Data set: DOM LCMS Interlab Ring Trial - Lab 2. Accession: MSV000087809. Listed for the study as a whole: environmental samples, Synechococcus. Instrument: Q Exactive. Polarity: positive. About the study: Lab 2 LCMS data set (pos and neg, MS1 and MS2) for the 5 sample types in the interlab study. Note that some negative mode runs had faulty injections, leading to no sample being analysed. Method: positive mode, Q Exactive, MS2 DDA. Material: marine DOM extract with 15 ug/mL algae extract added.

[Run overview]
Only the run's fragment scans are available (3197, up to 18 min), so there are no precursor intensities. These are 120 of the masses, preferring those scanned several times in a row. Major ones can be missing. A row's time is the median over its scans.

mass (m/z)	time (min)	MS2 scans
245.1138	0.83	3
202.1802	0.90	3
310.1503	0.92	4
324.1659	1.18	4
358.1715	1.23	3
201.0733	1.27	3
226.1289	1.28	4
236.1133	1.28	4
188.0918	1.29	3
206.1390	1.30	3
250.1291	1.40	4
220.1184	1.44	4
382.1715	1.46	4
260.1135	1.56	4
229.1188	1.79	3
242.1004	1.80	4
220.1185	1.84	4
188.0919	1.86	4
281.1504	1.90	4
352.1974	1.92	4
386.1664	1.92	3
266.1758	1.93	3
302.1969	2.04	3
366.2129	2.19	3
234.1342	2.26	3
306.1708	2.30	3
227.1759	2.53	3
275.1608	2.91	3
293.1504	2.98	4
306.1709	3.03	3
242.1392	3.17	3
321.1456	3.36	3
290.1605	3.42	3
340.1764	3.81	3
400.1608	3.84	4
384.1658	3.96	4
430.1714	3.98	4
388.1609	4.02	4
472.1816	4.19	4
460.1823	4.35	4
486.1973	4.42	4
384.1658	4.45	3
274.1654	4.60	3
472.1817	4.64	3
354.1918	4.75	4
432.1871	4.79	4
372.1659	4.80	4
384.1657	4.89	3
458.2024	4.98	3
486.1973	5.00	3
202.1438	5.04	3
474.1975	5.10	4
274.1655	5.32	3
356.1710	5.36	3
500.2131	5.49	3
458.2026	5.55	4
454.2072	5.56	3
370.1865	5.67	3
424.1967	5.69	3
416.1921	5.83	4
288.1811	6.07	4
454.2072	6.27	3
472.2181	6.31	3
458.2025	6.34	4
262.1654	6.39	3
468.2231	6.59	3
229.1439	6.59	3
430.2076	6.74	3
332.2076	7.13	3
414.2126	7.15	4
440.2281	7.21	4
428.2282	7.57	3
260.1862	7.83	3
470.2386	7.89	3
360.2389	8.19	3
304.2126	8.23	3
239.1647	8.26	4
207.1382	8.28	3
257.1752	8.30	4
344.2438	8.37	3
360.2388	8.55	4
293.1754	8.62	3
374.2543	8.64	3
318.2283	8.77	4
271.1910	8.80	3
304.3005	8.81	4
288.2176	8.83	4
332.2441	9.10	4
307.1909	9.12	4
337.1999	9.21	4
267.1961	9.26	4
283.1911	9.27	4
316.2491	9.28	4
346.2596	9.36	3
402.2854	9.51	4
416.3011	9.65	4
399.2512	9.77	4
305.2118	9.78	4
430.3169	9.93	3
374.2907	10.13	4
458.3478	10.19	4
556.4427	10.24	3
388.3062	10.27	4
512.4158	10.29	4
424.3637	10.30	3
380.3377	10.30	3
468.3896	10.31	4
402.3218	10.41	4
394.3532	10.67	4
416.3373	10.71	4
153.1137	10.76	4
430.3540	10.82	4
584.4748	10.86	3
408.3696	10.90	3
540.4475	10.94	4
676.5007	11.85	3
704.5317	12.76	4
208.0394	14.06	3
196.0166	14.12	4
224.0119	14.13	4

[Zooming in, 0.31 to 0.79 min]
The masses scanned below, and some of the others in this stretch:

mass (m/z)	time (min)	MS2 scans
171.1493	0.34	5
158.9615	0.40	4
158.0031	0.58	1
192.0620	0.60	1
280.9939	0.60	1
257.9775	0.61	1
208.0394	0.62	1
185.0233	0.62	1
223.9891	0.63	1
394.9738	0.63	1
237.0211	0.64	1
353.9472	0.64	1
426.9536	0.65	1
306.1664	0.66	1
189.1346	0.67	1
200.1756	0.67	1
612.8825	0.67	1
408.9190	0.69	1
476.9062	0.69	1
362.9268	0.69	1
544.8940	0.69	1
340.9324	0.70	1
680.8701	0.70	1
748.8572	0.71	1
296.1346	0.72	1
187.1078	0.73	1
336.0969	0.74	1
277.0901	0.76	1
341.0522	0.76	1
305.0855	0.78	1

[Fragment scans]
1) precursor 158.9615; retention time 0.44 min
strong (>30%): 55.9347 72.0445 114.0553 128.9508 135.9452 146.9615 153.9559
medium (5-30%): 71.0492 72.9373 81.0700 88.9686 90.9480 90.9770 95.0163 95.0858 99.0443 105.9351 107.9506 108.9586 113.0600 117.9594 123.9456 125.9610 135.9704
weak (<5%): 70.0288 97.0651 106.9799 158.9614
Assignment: Reads as salt cluster ion. Confidence 0.97.

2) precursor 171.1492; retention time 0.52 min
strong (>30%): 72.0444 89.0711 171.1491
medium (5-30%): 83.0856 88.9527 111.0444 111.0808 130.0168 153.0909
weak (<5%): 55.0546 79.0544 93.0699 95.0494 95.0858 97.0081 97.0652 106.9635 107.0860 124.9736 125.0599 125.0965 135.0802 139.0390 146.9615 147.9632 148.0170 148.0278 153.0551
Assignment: Ion C9H19N2O+, likely [M+H]+ of C9H18N2O; structure open. Confidence 0.89.
Possible structures for C9H18N2O [M+H]+ (probability): 3-Cyclohexyl-1,1-dimethylurea, CN(C)C(=O)NC1CCCCC1 (0.24); other (0.76)
Assigned peaks: 171.1491: C9H19N2O+ (precursor); 125.0965: C8H13O+ (loss of CH6N2); 111.0808: C7H11O+ (loss of C2H8N2); 107.0860: C8H11+; 97.0652: C6H9O+ (loss of C3H10N2); 93.0699: C7H9+; 89.0711: C3H9N2O+ (loss of C6H10); 83.0856: C6H11+ (loss of C3H8N2O); 72.0444: C3H6NO+ (loss of C6H13N); 55.0546: C4H7+

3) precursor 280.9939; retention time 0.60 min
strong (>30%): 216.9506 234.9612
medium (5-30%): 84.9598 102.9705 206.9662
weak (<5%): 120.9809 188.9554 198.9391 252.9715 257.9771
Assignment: Reads as inorganic or metal-containing ion. Confidence 0.80.

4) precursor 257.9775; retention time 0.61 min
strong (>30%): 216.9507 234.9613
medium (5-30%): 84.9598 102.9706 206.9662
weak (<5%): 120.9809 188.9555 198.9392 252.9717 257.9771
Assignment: Reads as inorganic or metal-containing ion. Confidence 0.80.

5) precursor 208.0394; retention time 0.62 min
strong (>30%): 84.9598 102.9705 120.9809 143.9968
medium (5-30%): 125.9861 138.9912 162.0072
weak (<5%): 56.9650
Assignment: Reads as calcium adduct ion (CaC7H10N3O2+). Confidence 0.80.

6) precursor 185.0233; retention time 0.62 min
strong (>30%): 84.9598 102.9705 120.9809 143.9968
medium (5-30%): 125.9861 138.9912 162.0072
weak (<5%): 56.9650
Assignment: Reads as calcium adduct ion (CaC5H9N2O3+). Confidence 0.93.

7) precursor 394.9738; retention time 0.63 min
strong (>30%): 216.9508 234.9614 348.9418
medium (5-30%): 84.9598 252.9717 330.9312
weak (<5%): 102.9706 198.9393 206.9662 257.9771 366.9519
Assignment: Reads as inorganic or metal-containing ion. Confidence 0.80.

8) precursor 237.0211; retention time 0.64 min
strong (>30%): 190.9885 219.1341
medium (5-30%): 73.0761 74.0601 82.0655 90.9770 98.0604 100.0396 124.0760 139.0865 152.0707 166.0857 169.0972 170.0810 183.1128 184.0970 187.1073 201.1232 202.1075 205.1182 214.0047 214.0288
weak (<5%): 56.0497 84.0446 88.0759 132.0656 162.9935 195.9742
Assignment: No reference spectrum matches. No formula scored well.

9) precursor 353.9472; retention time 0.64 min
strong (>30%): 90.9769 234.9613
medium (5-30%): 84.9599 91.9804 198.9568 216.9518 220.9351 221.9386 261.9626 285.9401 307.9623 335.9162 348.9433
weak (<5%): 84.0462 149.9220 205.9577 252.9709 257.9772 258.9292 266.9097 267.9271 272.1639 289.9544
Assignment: Reads as inorganic or metal-containing ion. Confidence 0.80.

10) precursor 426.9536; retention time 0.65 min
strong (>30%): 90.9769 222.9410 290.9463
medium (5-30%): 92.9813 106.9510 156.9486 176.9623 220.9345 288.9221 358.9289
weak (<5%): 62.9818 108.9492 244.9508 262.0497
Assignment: Reads as inorganic or metal-containing ion. Confidence 0.80.

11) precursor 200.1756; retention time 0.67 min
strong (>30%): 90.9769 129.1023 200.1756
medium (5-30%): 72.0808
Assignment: The ion is C10H22N3O+. A better scan would help confirm this.

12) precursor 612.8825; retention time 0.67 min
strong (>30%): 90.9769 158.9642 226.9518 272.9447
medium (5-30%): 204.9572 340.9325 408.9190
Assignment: Reads as inorganic or metal-containing ion. Confidence 0.80.

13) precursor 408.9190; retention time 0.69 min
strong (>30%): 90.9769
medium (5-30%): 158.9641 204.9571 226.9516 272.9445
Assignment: Reads as inorganic or metal-containing ion. Confidence 0.80.

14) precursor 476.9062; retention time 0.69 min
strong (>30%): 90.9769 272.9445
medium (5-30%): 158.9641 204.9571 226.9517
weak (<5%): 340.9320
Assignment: Reads as inorganic or metal-containing ion. Confidence 0.80.

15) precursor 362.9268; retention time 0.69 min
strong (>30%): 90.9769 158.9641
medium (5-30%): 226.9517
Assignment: Reads as salt cluster ion. Confidence 0.80.

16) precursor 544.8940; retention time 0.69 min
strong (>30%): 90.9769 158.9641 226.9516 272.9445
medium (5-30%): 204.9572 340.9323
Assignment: Reads as inorganic or metal-containing ion. Confidence 0.80.

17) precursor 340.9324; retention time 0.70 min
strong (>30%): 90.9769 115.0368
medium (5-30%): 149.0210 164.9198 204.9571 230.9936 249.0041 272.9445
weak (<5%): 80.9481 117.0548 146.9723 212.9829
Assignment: Reads as inorganic or metal-containing ion. Confidence 0.80.

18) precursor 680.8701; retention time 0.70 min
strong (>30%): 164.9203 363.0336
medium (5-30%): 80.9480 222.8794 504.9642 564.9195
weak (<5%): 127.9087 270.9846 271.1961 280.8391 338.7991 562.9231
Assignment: Reads as inorganic or metal-containing ion. Confidence 0.80.

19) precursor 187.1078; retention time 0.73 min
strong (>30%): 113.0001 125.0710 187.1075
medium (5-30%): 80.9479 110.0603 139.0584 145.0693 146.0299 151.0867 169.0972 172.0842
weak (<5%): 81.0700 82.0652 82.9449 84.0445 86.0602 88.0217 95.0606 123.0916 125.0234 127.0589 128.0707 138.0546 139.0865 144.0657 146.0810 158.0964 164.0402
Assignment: Ion formula probably C8H15N2O3+. Confidence 0.72.
Assigned peaks: 187.1075: C8H15N2O3+ (precursor); 169.0972: C8H13N2O2+ (loss of H2O); 151.0867: C8H11N2O+ (loss of 2 H2O); 146.0810: C6H12NO3+ (loss of C2H3N); 128.0707: C6H10NO2+ (loss of C2H5NO); 125.0710: C6H9N2O+ (loss of C2H6O2); 110.0603: C6H8NO+ (loss of C2H7NO2); 95.0606: C5H7N2+ (loss of C3H8O3); 86.0602: C4H8NO+; 84.0445: C4H6NO+; 82.0652: C5H8N+; 81.0700: C6H9+

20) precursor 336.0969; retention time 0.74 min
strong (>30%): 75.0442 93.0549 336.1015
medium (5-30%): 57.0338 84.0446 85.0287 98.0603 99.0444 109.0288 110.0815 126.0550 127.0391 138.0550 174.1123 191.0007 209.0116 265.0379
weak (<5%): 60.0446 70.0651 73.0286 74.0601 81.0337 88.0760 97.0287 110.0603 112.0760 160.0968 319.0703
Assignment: [M+NH4]+ of C9H18O10S; a weak lead is O=S(=O)(O)CC1OC(OCC(O)CO)C(O)C(O)C1O or something close to it. Confidence 0.65. Class: Glycerolipids.
Assigned peaks: 319.0703: C9H19O10S+ (loss of NH3); 265.0379: C9H13O7S+; 209.0116: C6H9O6S+; 191.0007: C6H7O5S+; 174.1123: C8H16NO3+; 127.0391: C6H7O3+; 109.0288: C6H5O2+; 99.0444: C5H7O2+; 97.0287: C5H5O2+; 93.0549: C3H9O3+; 85.0287: C4H5O2+; 81.0337: C5H5O+; 75.0442: C3H7O2+; 57.0338: C3H5O+

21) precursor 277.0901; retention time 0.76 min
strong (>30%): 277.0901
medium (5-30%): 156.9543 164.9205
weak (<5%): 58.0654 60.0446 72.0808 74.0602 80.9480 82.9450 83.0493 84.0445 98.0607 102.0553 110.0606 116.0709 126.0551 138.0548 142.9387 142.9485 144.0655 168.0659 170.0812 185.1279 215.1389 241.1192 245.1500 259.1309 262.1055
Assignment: Ion formula probably C9H18NaO8+. Another ion of the same compound would help confirm this.

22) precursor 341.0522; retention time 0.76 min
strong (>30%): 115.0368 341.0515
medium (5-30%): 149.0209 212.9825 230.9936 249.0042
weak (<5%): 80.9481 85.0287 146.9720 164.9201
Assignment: Comes out with scan 20, and together they fit one molecule, C9H18O10S, as [M+NH4]+ there and [M+Na]+ here. [M+Na]+ of C9H18O10S; a weak lead is O=S(=O)(O)CC1OC(OCC(O)CO)C(O)C(O)C1O or something close to it. Confidence 0.70.
Assigned peaks: 341.0515: C9H18NaO10S+ (precursor); 249.0042: C6H10NaO7S+ (loss of C3H8O3); 115.0368: C3H8NaO3+

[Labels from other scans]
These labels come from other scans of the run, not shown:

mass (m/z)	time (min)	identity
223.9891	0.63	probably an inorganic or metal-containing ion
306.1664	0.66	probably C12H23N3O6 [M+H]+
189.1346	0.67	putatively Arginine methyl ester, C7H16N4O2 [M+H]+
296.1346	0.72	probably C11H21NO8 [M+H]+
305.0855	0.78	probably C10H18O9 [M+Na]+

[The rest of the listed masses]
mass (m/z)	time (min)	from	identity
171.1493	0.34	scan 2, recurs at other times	probably C9H18N2O [M+H]+ (perhaps background, or a peak's tail)
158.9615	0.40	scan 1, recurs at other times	probably a salt cluster ion (perhaps background, or a peak's tail)
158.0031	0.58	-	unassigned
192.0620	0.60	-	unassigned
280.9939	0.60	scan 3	probably an inorganic or metal-containing ion
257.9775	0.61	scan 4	probably an inorganic or metal-containing ion
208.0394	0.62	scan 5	probably a calcium adduct ion
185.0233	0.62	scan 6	probably a calcium adduct ion
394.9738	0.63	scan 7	probably an inorganic or metal-containing ion
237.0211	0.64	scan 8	unassigned
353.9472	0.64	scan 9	probably an inorganic or metal-containing ion
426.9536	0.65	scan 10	probably an inorganic or metal-containing ion
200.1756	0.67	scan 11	probably C10H22N3O+
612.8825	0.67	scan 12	probably an inorganic or metal-containing ion
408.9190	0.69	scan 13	probably an inorganic or metal-containing ion
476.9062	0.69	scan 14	probably an inorganic or metal-containing ion
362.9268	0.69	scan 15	probably a salt cluster ion
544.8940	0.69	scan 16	probably an inorganic or metal-containing ion
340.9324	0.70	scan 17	probably an inorganic or metal-containing ion
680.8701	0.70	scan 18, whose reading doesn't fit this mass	unassigned
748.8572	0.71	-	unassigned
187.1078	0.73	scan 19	tentatively C8H15N2O3+
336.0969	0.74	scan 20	tentatively O=S(=O)(O)CC1OC(OCC(O)CO)C(O)C(O)C1O or an isomer, C9H18O10S [M+NH4]+
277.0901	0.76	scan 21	tentatively C9H18NaO8+
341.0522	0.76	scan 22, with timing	probably [M+Na]+ of the molecule that gives 336.0969 (tentatively O=S(=O)(O)CC1OC(OCC(O)CO)C(O)C(O)C1O or an isomer)

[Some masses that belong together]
- At 0.74 min, 2 masses probably come from one molecule, tentatively O=S(=O)(O)CC1OC(OCC(O)CO)C(O)C(O)C1O or an isomer (C9H18O10S): 336.0969 [M+NH4]+ and 341.0522 [M+Na]+.